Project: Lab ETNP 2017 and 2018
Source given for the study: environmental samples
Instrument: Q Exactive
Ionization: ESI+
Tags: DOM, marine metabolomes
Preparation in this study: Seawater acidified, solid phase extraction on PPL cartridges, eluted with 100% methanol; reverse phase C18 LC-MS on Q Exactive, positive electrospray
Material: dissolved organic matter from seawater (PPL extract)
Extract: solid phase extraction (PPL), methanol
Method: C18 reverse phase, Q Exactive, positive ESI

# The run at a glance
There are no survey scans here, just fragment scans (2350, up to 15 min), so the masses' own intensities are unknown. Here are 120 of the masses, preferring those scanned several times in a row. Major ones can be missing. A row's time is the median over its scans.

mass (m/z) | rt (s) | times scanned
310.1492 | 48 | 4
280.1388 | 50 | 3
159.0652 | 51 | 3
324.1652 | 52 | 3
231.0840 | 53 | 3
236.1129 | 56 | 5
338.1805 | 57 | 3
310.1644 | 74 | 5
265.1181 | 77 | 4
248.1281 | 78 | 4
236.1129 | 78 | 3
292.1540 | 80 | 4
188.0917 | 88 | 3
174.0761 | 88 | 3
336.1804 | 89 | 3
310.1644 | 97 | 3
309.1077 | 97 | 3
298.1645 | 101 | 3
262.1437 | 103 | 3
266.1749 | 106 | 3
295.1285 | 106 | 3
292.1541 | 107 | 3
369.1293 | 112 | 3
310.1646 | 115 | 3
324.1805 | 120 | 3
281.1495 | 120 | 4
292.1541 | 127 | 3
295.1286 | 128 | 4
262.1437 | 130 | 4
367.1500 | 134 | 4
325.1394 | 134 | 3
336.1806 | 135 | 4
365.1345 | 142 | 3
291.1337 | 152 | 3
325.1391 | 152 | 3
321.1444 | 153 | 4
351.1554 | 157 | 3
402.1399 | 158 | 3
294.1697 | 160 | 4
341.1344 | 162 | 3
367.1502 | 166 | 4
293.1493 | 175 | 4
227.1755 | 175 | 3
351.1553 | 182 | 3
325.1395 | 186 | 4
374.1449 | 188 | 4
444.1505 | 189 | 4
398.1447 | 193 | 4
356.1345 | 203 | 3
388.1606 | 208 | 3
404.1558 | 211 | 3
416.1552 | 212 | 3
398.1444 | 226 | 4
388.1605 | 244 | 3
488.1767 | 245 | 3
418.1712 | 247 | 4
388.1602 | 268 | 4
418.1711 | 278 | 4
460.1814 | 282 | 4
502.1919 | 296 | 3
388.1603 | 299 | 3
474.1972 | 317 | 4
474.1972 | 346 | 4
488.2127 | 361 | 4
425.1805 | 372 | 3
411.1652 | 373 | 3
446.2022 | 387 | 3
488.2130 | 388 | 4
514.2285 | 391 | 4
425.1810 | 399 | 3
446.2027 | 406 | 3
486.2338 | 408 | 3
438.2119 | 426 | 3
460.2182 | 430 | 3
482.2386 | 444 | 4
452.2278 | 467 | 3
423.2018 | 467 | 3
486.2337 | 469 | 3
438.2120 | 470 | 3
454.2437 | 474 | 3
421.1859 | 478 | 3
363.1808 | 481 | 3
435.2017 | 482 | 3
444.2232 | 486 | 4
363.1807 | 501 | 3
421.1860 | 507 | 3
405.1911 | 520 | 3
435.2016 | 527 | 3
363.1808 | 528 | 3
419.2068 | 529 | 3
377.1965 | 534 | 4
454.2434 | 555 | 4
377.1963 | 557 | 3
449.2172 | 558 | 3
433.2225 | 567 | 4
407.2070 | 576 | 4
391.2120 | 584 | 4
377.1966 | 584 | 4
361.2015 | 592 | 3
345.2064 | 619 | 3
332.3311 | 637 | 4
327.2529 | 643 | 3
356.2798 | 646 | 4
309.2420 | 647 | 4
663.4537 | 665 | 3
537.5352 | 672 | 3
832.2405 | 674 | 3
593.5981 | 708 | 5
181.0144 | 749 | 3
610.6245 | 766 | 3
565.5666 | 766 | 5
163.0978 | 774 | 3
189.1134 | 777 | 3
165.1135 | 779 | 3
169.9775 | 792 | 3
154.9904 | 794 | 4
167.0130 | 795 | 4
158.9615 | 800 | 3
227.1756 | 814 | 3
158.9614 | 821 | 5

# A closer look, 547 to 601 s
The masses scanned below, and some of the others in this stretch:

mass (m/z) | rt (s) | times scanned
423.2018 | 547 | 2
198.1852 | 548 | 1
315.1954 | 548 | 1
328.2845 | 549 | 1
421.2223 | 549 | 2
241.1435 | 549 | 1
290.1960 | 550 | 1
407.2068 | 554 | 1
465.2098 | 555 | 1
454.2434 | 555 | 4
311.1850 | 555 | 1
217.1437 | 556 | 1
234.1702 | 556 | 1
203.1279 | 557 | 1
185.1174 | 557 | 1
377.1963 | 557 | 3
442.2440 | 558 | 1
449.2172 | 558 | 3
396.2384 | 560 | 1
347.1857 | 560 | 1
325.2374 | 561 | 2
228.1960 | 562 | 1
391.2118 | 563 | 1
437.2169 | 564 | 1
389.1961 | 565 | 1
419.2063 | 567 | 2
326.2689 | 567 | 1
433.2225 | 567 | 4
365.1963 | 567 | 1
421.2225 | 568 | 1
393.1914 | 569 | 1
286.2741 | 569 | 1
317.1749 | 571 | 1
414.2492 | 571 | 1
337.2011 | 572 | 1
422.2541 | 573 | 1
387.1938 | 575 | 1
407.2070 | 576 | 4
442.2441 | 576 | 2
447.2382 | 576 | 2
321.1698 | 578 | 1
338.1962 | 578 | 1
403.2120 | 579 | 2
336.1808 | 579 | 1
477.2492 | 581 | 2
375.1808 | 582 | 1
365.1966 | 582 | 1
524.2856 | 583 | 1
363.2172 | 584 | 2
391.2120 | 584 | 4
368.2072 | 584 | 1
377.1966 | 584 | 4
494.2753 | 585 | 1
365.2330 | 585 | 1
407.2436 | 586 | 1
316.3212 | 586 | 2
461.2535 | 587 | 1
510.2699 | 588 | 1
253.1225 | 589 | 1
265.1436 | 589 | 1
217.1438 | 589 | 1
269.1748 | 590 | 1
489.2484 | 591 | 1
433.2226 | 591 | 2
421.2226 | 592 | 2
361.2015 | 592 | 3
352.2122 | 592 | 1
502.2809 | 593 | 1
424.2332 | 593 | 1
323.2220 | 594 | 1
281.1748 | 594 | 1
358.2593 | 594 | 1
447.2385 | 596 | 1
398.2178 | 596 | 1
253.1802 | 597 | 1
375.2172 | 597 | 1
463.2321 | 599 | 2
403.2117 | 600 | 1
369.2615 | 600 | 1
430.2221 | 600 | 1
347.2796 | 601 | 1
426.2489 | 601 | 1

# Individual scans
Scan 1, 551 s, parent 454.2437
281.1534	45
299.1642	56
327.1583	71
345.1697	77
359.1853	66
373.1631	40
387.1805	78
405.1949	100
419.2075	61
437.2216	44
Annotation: C23H36NO8+; most likely C23H32O8 as [M+NH4]+. No structure assigned.
Peak formulas, by exact mass: 419.2075 C23H31O7+ (H2O + NH3 lost); 387.1805 C22H27O6+; 373.1631 C21H25O6+; 359.1853 C21H27O5+; 345.1697 C20H25O5+; 327.1583 C20H23O4+

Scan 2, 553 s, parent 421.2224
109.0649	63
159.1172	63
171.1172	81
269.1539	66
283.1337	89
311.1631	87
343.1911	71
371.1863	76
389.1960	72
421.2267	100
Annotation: Best ion formula, uncertain: C23H33O7+.
Peak formulas, by exact mass: 421.2267 precursor; 389.1960 C22H29O6+ (CH4O lost); 371.1863 C22H27O5+; 343.1911 C21H27O4+ (C2H6O3 lost); 311.1631 C20H23O3+; 269.1539 C18H21O2+; 171.1172 C13H15+; 159.1172 C12H15+; 109.0649 C7H9O+

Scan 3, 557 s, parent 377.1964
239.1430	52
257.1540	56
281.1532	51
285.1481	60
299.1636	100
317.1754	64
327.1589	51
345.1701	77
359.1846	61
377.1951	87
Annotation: C21H29O6+; most likely C21H28O6 as [M+H]+. No structure assigned.
Peak formulas, by exact mass: 377.1951 precursor; 359.1846 C21H27O5+ (H2O lost); 345.1701 C20H25O5+ (CH4O lost); 327.1589 C20H23O4+; 317.1754 C19H25O4+ (C2H4O2 lost); 299.1636 C19H23O3+ (C2H6O3 lost); 285.1481 C18H21O3+ (C3H8O3 lost); 281.1532 C19H21O2+; 257.1540 C17H21O2+; 239.1430 C17H19O+

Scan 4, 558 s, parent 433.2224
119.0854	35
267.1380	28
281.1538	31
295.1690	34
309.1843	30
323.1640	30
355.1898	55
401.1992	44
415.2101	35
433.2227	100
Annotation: Best ion formula, uncertain: C24H33O7+.
Peak formulas, by exact mass: 433.2227 precursor; 415.2101 C24H31O6+ (H2O lost); 355.1898 C22H27O4+ (C2H6O3 lost); 323.1640 C21H23O3+; 309.1843 C21H25O2+; 295.1690 C20H23O2+; 281.1538 C19H21O2+; 267.1380 C18H19O2+; 119.0854 C9H11+

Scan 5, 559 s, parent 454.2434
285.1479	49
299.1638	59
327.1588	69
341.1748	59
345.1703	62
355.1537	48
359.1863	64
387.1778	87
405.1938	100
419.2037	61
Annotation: C23H36NO8+; most likely C23H32O8 as [M+NH4]+. No structure assigned.
Peak formulas, by exact mass: 359.1863 C21H27O5+; 355.1537 C21H23O5+; 345.1703 C20H25O5+; 341.1748 C21H25O4+; 327.1588 C20H23O4+

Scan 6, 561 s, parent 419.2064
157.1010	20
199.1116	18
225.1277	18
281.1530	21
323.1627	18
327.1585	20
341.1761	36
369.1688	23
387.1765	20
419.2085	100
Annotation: The ion is C23H31O7+.
Peak formulas, by exact mass: 419.2085 precursor; 369.1688 C22H25O5+; 341.1761 C21H25O4+ (C2H6O3 lost); 327.1585 C20H23O4+ (C3H8O3 lost); 323.1627 C21H23O3+; 281.1530 C19H21O2+; 225.1277 C16H17O+; 199.1116 C14H15O+; 157.1010 C12H13+

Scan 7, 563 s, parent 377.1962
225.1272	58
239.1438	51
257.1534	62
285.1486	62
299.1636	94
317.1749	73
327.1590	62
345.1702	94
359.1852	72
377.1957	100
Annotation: The ion is C21H29O6+.
Peak formulas, by exact mass: 377.1957 precursor; 359.1852 C21H27O5+ (H2O lost); 345.1702 C20H25O5+ (CH4O lost); 327.1590 C20H23O4+; 317.1749 C19H25O4+ (C2H4O2 lost); 299.1636 C19H23O3+ (C2H6O3 lost); 285.1486 C18H21O3+ (C3H8O3 lost); 257.1534 C17H21O2+; 239.1438 C17H19O+; 225.1272 C16H17O+

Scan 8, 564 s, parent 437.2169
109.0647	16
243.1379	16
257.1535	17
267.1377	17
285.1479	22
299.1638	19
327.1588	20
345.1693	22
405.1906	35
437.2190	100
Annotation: Best ion formula, uncertain: C23H33O8+.
Peak formulas, by exact mass: 437.2190 precursor; 405.1906 C22H29O7+ (CH4O lost); 345.1693 C20H25O5+ (C3H8O3 lost); 327.1588 C20H23O4+; 299.1638 C19H23O3+; 285.1479 C18H21O3+; 257.1535 C17H21O2+; 243.1379 C16H19O2+; 109.0647 C7H9O+

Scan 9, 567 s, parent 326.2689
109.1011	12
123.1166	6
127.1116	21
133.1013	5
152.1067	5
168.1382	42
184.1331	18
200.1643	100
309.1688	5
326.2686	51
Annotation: C19H36NO3+; most likely C19H35NO3 as [M+H]+. No structure assigned.
Peak formulas, by exact mass: 326.2686 precursor; 200.1643 C11H22NO2+; 184.1331 C10H18NO2+; 168.1382 C10H18NO+; 152.1067 C9H14NO+; 133.1013 C10H13+; 127.1116 C8H15O+; 123.1166 C9H15+; 109.1011 C8H13+

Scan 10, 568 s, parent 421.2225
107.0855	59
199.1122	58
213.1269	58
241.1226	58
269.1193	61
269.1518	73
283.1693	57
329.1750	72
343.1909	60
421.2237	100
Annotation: The ion is C23H33O7+. This scan alone may not settle the call.
Peak formulas, by exact mass: 421.2237 precursor; 343.1909 C21H27O4+ (C2H6O3 lost); 329.1750 C20H25O4+ (C3H8O3 lost); 283.1693 C19H23O2+; 241.1226 C16H17O2+; 213.1269 C15H17O+; 199.1122 C14H15O+; 107.0855 C8H11+

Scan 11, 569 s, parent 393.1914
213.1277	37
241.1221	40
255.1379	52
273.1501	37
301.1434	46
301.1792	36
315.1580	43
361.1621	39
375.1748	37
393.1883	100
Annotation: C21H29O7+; most likely C21H28O7 as [M+H]+. No structure assigned.
Peak formulas, by exact mass: 393.1883 precursor; 315.1580 C19H23O4+ (C2H6O3 lost); 301.1792 C19H25O3+ (C2H4O4 lost); 301.1434 C18H21O4+ (C3H8O3 lost); 255.1379 C17H19O2+; 241.1221 C16H17O2+; 213.1277 C15H17O+

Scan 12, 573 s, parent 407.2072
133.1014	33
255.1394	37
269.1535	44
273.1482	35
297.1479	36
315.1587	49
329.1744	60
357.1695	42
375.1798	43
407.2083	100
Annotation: C22H31O7+; most likely C22H30O7 as [M+H]+. No structure assigned.
Peak formulas, by exact mass: 407.2083 precursor; 375.1798 C21H27O6+ (CH4O lost); 357.1695 C21H25O5+; 329.1744 C20H25O4+ (C2H6O3 lost); 315.1587 C19H23O4+ (C3H8O3 lost); 297.1479 C19H21O3+; 273.1482 C17H21O3+; 269.1535 C18H21O2+; 133.1014 C10H13+

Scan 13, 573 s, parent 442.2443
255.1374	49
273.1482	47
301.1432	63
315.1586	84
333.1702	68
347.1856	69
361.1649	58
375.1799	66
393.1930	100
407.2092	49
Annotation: C22H36NO8+; most likely C22H32O8 as [M+NH4]+. No structure assigned.
Peak formulas, by exact mass: 393.1930 C21H29O7+; 375.1799 C21H27O6+; 361.1649 C20H25O6+; 347.1856 C20H27O5+; 333.1702 C19H25O5+; 315.1586 C19H23O4+

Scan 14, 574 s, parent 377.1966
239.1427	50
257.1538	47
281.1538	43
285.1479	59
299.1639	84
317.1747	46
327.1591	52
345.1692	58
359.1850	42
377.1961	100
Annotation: C21H29O6+; most likely C21H28O6 as [M+H]+. No structure assigned.
Peak formulas, by exact mass: 377.1961 precursor; 359.1850 C21H27O5+ (H2O lost); 345.1692 C20H25O5+ (CH4O lost); 327.1591 C20H23O4+; 317.1747 C19H25O4+ (C2H4O2 lost); 299.1639 C19H23O3+ (C2H6O3 lost); 285.1479 C18H21O3+ (C3H8O3 lost); 281.1538 C19H21O2+; 257.1538 C17H21O2+; 239.1427 C17H19O+

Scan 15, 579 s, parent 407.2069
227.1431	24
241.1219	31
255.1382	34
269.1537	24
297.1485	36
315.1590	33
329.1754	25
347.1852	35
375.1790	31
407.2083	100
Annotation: Comes out with scan 13, and the two masses fit one molecule, C22H32O8, as [M+NH4]+ there and [M+H-H2O]+ here. The ion is then C22H31O7+.
Peak formulas, by exact mass: 407.2083 precursor; 375.1790 C21H27O6+ (CH4O lost); 347.1852 C20H27O5+ (C2H4O2 lost); 329.1754 C20H25O4+ (C2H6O3 lost); 315.1590 C19H23O4+ (C3H8O3 lost); 297.1485 C19H21O3+; 269.1537 C18H21O2+; 255.1382 C17H19O2+; 241.1219 C16H17O2+; 227.1431 C16H19O+

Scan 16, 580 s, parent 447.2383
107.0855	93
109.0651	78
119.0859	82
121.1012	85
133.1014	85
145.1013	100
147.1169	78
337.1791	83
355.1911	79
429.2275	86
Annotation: The ion is C25H35O7+.
Ranked candidates for C25H34O7 [M+H]+: C=C1C2CCC3(C)C(C(C)=O)OC(=O)CC13OC1CC(=O)C(C)(C)C(CC(=O)OC)C12C: 0.08; Atranone U, COC1(C)OC2C(C)=CCC3=C(C(C)C)C(O)C(=O)OC3(C)CCC(C)=C3OC(=O)C1C32: 0.07; Atranone B, COC1=C(C(C)C)C2CC=C(C)C3OC(C)(O)C4C(=O)OC(=C(C)CCC2(C)OC1=O)C34: 0.03; something else: 0.82
Peak formulas, by exact mass: 429.2275 C25H33O6+ (H2O lost); 355.1911 C22H27O4+ (C3H8O3 lost); 337.1791 C22H25O3+; 147.1169 C11H15+; 145.1013 C11H13+; 133.1014 C10H13+; 121.1012 C9H13+; 119.0859 C9H11+; 109.0651 C7H9O+; 107.0855 C8H11+

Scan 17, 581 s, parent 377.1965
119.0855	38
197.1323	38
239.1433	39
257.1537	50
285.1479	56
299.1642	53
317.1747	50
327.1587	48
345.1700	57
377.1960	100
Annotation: C21H29O6+; most likely C21H28O6 as [M+H]+. No structure assigned. Class: Prenol lipids.
Peak formulas, by exact mass: 377.1960 precursor; 345.1700 C20H25O5+ (CH4O lost); 327.1587 C20H23O4+; 317.1747 C19H25O4+ (C2H4O2 lost); 299.1642 C19H23O3+ (C2H6O3 lost); 285.1479 C18H21O3+ (C3H8O3 lost); 257.1537 C17H21O2+; 239.1433 C17H19O+; 197.1323 C15H17+; 119.0855 C9H11+

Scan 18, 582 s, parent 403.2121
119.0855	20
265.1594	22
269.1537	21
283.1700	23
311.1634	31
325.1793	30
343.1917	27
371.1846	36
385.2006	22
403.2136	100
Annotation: The ion is C23H31O6+.
Peak formulas, by exact mass: 403.2136 precursor; 385.2006 C23H29O5+ (H2O lost); 371.1846 C22H27O5+ (CH4O lost); 343.1917 C21H27O4+ (C2H4O2 lost); 325.1793 C21H25O3+ (C2H6O3 lost); 311.1634 C20H23O3+ (C3H8O3 lost); 283.1700 C19H23O2+; 269.1537 C18H21O2+; 265.1594 C19H21O+; 119.0855 C9H11+

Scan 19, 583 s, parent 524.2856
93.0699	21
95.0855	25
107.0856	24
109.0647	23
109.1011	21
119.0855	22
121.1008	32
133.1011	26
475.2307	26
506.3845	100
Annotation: Small ions: 133.1011 C10H13+, 121.1008 C9H13+, 119.0855 C9H11+, 109.1011 C8H13+, 107.0856 C8H11+, 95.0855 C7H11+, 93.0699 C7H9+. No confident formula. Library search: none.

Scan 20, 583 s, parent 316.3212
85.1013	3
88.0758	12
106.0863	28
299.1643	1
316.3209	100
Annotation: The ion is C19H42NO2+.
Peak formulas, by exact mass: 316.3209 precursor; 85.1013 C6H13+

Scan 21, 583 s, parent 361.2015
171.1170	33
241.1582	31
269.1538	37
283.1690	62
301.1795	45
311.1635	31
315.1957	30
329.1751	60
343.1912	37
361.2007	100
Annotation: The ion is C21H29O5+.
Peak formulas, by exact mass: 361.2007 precursor; 343.1912 C21H27O4+ (H2O lost); 329.1751 C20H25O4+ (CH4O lost); 315.1957 C20H27O3+ (CH2O2 lost); 311.1635 C20H23O3+; 301.1795 C19H25O3+ (C2H4O2 lost); 283.1690 C19H23O2+ (C2H6O3 lost); 269.1538 C18H21O2+ (C3H8O3 lost); 241.1582 C17H21O+; 171.1170 C13H15+

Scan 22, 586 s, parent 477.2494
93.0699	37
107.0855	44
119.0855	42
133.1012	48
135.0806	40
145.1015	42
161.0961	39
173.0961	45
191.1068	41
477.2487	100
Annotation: Best ion formula, uncertain: C26H37O8+.
Peak formulas, by exact mass: 477.2487 precursor; 191.1068 C12H15O2+; 173.0961 C12H13O+; 161.0961 C11H13O+; 145.1015 C11H13+; 135.0806 C9H11O+; 133.1012 C10H13+; 119.0855 C9H11+; 107.0855 C8H11+; 93.0699 C7H9+

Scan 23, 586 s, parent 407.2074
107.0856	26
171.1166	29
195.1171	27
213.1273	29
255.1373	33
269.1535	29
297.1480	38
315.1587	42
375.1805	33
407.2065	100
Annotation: This mass peaks at the same time as that of scan 13, and together they fit one molecule, C22H32O8, as [M+NH4]+ there and [M+H-H2O]+ here. The ion is then C22H31O7+.
Peak formulas, by exact mass: 407.2065 precursor; 375.1805 C21H27O6+ (CH4O lost); 315.1587 C19H23O4+ (C3H8O3 lost); 297.1480 C19H21O3+; 269.1535 C18H21O2+; 255.1373 C17H19O2+; 213.1273 C15H17O+; 195.1171 C15H15+; 171.1166 C13H15+; 107.0856 C8H11+

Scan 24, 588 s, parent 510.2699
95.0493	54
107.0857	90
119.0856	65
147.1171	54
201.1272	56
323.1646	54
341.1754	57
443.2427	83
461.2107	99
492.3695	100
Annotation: Small ions: 147.1171 C11H15+, 119.0856 C9H11+, 107.0857 C8H11+, 95.0493 C6H7O+. No confident formula. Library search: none.

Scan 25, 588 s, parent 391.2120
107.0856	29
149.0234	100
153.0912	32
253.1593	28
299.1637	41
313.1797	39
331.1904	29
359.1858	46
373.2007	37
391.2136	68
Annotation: The ion is C22H31O6+. Class: Prenol lipids.
Peak formulas, by exact mass: 391.2136 precursor; 373.2007 C22H29O5+ (H2O lost); 359.1858 C21H27O5+ (CH4O lost); 331.1904 C20H27O4+ (C2H4O2 lost); 313.1797 C20H25O3+ (C2H6O3 lost); 299.1637 C19H23O3+ (C3H8O3 lost); 253.1593 C18H21O+; 153.0912 C9H13O2+; 149.0234 C8H5O3+; 107.0856 C8H11+

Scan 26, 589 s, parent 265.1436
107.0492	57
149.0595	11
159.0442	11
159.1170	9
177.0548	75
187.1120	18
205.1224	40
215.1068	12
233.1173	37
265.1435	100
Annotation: The ion is C15H21O4+.
Peak formulas, by exact mass: 265.1435 precursor; 233.1173 C14H17O3+ (CH4O lost); 215.1068 C14H15O2+; 205.1224 C13H17O2+ (C2H4O2 lost); 187.1120 C13H15O+ (C2H6O3 lost); 177.0548 C10H9O3+ (C5H12O lost); 159.1170 C12H15+; 149.0595 C9H9O2+; 107.0492 C7H7O+

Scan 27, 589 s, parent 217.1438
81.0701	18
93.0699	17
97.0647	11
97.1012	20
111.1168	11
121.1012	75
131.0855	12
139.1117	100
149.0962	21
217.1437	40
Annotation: [M+H]+ of C11H20O4. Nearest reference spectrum 10-Methoxy-10-oxodecanoic acid, C(=O)(O)CCCCCCCCC(=O)OC; the fit is partial, so an isomer is as likely. Shorthand FA 10:1;O2 methyl ester. (Organic acids and derivatives > Hydroxy acids and derivatives).
Peak formulas, by exact mass: 217.1437 precursor; 149.0962 C10H13O+; 139.1117 C9H15O+ (C2H6O3 lost); 131.0855 C10H11+; 121.1012 C9H13+; 111.1168 C8H15+; 97.1012 C7H13+; 97.0647 C6H9O+; 93.0699 C7H9+; 81.0701 C6H9+

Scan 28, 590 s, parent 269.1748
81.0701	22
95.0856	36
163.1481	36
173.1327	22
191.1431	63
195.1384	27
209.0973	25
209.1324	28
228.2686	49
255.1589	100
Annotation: C15H25O4+; most likely C15H24O4 as [M+H]+. No structure assigned.
Peak formulas, by exact mass: 255.1589 C14H23O4+ (CH2 lost); 195.1384 C12H19O2+ (C3H6O2 lost); 191.1431 C13H19O+ (C2H6O3 lost); 173.1327 C13H17+; 163.1481 C12H19+; 95.0856 C7H11+; 81.0701 C6H9+

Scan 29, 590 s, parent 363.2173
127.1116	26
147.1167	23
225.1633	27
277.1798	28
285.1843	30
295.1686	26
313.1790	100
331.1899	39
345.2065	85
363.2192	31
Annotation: The ion is C21H31O5+.
Peak formulas, by exact mass: 363.2192 precursor; 345.2065 C21H29O4+ (H2O lost); 331.1899 C20H27O4+ (CH4O lost); 313.1790 C20H25O3+; 295.1686 C20H23O2+; 285.1843 C19H25O2+ (C2H6O3 lost); 277.1798 C17H25O3+ (C4H6O2 lost); 225.1633 C17H21+; 147.1167 C11H15+; 127.1116 C8H15O+

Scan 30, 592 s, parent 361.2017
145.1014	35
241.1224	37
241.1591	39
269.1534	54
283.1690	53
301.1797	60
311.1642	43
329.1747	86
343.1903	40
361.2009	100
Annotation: The ion is C21H29O5+.
Peak formulas, by exact mass: 361.2009 precursor; 343.1903 C21H27O4+ (H2O lost); 329.1747 C20H25O4+ (CH4O lost); 311.1642 C20H23O3+; 301.1797 C19H25O3+ (C2H4O2 lost); 283.1690 C19H23O2+ (C2H6O3 lost); 269.1534 C18H21O2+ (C3H8O3 lost); 241.1591 C17H21O+; 241.1224 C16H17O2+; 145.1014 C11H13+

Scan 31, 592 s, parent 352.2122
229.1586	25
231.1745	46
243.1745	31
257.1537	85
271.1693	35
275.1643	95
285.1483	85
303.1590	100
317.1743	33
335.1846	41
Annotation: C19H30NO5+; most likely C19H26O5 as [M+NH4]+. No structure assigned.
Peak formulas, by exact mass: 335.1846 C19H27O5+ (NH3 lost); 317.1743 C19H25O4+ (H2O + NH3 lost); 303.1590 C18H23O4+; 285.1483 C18H21O3+; 275.1643 C17H23O3+ (C2H7NO2 lost); 271.1693 C18H23O2+; 257.1537 C17H21O2+; 243.1745 C17H23O+; 231.1745 C16H23O+; 229.1586 C16H21O+

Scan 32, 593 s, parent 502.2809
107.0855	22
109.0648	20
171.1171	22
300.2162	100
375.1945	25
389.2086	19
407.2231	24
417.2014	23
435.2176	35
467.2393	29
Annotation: Best ion formula, uncertain: C28H40NO7+. Another ion of the same compound would help confirm this.
Peak formulas, by exact mass: 435.2176 C27H31O5+; 407.2231 C26H31O4+; 375.1945 C25H27O3+; 300.2162 C16H30NO4+; 171.1171 C13H15+; 109.0648 C7H9O+; 107.0855 C8H11+

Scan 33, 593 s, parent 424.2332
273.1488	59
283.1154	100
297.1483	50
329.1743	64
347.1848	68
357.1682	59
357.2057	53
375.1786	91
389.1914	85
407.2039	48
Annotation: C22H34NO7+; most likely C22H30O7 as [M+NH4]+. No structure assigned.
Peak formulas, by exact mass: 375.1786 C21H27O6+; 357.1682 C21H25O5+; 347.1848 C20H27O5+ (C2H7NO2 lost); 329.1743 C20H25O4+; 297.1483 C19H21O3+; 273.1488 C17H21O3+

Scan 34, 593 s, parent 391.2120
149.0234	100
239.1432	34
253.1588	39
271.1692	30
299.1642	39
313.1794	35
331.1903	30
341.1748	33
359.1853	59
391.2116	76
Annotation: The ion is C22H31O6+.
Peak formulas, by exact mass: 391.2116 precursor; 359.1853 C21H27O5+ (CH4O lost); 341.1748 C21H25O4+; 331.1903 C20H27O4+ (C2H4O2 lost); 313.1794 C20H25O3+ (C2H6O3 lost); 299.1642 C19H23O3+ (C3H8O3 lost); 271.1692 C18H23O2+; 253.1588 C18H21O+; 239.1432 C17H19O+; 149.0234 C8H5O3+

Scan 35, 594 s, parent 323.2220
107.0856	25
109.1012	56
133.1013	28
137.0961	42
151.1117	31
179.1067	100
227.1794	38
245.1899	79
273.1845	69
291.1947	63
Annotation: The ion is C19H31O4+.
Peak formulas, by exact mass: 291.1947 C18H27O3+ (CH4O lost); 273.1845 C18H25O2+; 245.1899 C17H25O+ (C2H6O3 lost); 227.1794 C17H23+; 179.1067 C11H15O2+; 151.1117 C10H15O+; 137.0961 C9H13O+; 133.1013 C10H13+; 109.1012 C8H13+; 107.0856 C8H11+

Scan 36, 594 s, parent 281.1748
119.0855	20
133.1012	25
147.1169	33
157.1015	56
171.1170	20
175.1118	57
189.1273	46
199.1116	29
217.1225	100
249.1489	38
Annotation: The ion is C16H25O4+.
Peak formulas, by exact mass: 249.1489 C15H21O3+ (CH4O lost); 217.1225 C14H17O2+; 199.1116 C14H15O+; 189.1273 C13H17O+ (C3H8O3 lost); 175.1118 C12H15O+; 171.1170 C13H15+; 147.1169 C11H15+; 133.1012 C10H13+; 119.0855 C9H11+

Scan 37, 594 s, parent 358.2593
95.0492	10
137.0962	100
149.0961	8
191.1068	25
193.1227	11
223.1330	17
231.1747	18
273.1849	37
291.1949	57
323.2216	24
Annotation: C19H36NO5+; most likely C19H32O5 as [M+NH4]+. No structure assigned.
Peak formulas, by exact mass: 323.2216 C19H31O4+ (H2O + NH3 lost); 291.1949 C18H27O3+; 273.1849 C18H25O2+; 231.1747 C16H23O+; 193.1227 C12H17O2+; 191.1068 C12H15O2+; 149.0961 C10H13O+; 137.0962 C9H13O+; 95.0492 C6H7O+

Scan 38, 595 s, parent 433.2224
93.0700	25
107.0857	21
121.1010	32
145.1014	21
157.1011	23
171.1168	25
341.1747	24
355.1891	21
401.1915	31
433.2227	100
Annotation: The ion is C24H33O7+.
Peak formulas, by exact mass: 433.2227 precursor; 355.1891 C22H27O4+ (C2H6O3 lost); 341.1747 C21H25O4+ (C3H8O3 lost); 171.1168 C13H15+; 157.1011 C12H13+; 145.1014 C11H13+; 121.1010 C9H13+; 107.0857 C8H11+; 93.0700 C7H9+

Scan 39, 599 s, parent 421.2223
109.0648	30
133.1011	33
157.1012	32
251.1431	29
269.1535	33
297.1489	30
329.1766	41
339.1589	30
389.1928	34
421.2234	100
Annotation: The ion is C23H33O7+.
Peak formulas, by exact mass: 421.2234 precursor; 339.1589 C21H23O4+; 269.1535 C18H21O2+; 157.1012 C12H13+; 133.1011 C10H13+; 109.0648 C7H9O+

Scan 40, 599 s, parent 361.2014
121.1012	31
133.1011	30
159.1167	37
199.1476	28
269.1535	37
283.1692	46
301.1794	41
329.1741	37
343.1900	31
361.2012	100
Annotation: The ion is C21H29O5+.
Peak formulas, by exact mass: 361.2012 precursor; 343.1900 C21H27O4+ (H2O lost); 329.1741 C20H25O4+ (CH4O lost); 301.1794 C19H25O3+ (C2H4O2 lost); 283.1692 C19H23O2+ (C2H6O3 lost); 269.1535 C18H21O2+ (C3H8O3 lost); 199.1476 C15H19+; 159.1167 C12H15+; 133.1011 C10H13+; 121.1012 C9H13+

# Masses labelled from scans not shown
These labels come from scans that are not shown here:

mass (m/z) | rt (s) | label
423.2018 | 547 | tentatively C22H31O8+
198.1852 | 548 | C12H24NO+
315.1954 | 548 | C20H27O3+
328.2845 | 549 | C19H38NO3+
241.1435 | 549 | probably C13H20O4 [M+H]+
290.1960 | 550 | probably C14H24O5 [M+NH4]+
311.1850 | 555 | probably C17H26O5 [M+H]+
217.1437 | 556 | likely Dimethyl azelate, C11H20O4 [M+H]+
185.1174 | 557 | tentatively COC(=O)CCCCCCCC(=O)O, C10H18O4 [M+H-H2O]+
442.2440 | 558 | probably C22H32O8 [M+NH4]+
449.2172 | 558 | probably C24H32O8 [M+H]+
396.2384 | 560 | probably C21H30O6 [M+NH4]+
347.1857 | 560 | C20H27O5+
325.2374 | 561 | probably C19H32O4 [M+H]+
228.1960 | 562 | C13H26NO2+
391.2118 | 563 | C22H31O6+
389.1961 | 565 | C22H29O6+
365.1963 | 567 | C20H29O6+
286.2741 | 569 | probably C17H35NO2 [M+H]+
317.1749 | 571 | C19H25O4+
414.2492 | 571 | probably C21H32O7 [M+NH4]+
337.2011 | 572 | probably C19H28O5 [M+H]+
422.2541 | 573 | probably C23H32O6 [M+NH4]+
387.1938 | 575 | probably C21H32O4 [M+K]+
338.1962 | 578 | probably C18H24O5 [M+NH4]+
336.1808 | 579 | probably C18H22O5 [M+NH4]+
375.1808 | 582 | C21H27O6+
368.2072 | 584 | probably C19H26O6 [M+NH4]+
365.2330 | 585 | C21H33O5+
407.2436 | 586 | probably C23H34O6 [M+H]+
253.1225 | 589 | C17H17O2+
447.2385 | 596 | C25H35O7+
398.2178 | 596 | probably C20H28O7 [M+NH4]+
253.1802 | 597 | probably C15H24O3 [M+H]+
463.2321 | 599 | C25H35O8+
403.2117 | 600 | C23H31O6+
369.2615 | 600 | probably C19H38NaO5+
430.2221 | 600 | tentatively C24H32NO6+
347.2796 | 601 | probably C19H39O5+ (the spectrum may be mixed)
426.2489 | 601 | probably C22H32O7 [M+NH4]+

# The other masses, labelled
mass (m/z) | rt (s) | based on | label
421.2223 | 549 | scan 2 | tentatively C23H33O7+
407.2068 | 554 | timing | probably [M+H-H2O]+ of the molecule that gives 442.2440 (C22H32O8)
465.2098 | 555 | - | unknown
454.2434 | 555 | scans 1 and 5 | probably C23H32O8 [M+NH4]+
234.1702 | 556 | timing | probably [M+NH4]+ of the molecule that gives 217.1437 (likely Dimethyl azelate)
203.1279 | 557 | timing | probably [M+H]+ of the molecule that gives 185.1174 (tentatively COC(=O)CCCCCCCC(=O)O)
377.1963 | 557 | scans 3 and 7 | probably C21H28O6 [M+H]+
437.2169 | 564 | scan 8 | tentatively C23H33O8+
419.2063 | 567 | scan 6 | C23H31O7+
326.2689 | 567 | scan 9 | probably C19H35NO3 [M+H]+
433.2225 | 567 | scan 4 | tentatively C24H33O7+
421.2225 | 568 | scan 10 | probably C23H33O7+
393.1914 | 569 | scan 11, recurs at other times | probably C21H28O7 [M+H]+ (perhaps background, or a peak's tail)
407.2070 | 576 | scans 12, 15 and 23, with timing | probably [M+H-H2O]+ of the molecule that gives 442.2441 (C22H32O8)
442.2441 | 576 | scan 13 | probably C22H32O8 [M+NH4]+
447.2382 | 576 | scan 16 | C25H35O7+
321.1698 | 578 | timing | probably [M+H]+ of the molecule that gives 338.1962 (C18H24O5)
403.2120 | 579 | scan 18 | C23H31O6+
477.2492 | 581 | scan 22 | tentatively C26H37O8+
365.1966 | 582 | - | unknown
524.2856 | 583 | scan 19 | unknown
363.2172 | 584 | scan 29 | C21H31O5+
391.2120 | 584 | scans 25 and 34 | C22H31O6+
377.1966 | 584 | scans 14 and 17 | probably C21H28O6 [M+H]+
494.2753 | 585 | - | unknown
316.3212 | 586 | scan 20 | C19H42NO2+
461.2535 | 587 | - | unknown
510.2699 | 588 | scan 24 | unknown
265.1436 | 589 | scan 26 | C15H21O4+
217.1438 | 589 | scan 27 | tentatively 10-Methoxy-10-oxodecanoic acid or an isomer, C11H20O4 [M+H]+, usually a lab contaminant
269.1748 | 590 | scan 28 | probably C15H24O4 [M+H]+
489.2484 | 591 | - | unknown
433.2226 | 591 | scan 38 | C24H33O7+
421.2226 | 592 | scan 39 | C23H33O7+
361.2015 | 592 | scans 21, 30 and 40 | C21H29O5+
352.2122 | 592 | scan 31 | probably C19H26O5 [M+NH4]+
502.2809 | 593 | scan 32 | tentatively C28H40NO7+
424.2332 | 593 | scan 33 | probably C22H30O7 [M+NH4]+
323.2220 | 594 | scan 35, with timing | probably [M+H-H2O]+ of the molecule that gives 358.2593 (C19H32O5)
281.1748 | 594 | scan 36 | C16H25O4+
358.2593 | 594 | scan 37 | probably C19H32O5 [M+NH4]+
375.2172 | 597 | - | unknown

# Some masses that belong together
- At 556 s, 2 masses probably come from one molecule, likely Dimethyl azelate (C11H20O4): 217.1437 [M+H]+ and 234.1702 [M+NH4]+.
- At 557 s, 2 masses probably come from one molecule, tentatively COC(=O)CCCCCCCC(=O)O (C10H18O4): 185.1174 [M+H-H2O]+ and 203.1279 [M+H]+.
- At 558 s, 2 masses probably come from one molecule, C22H32O8: 442.2440 [M+NH4]+ and 407.2068 [M+H-H2O]+.
- At 576 s, 2 masses probably come from one molecule, C22H32O8: 442.2441 [M+NH4]+ and 407.2070 [M+H-H2O]+.
- At 578 s, 2 masses probably come from one molecule, C18H24O5: 338.1962 [M+NH4]+ and 321.1698 [M+H]+.
- At 594 s, 2 masses probably come from one molecule, C19H32O5: 358.2593 [M+NH4]+ and 323.2220 [M+H-H2O]+.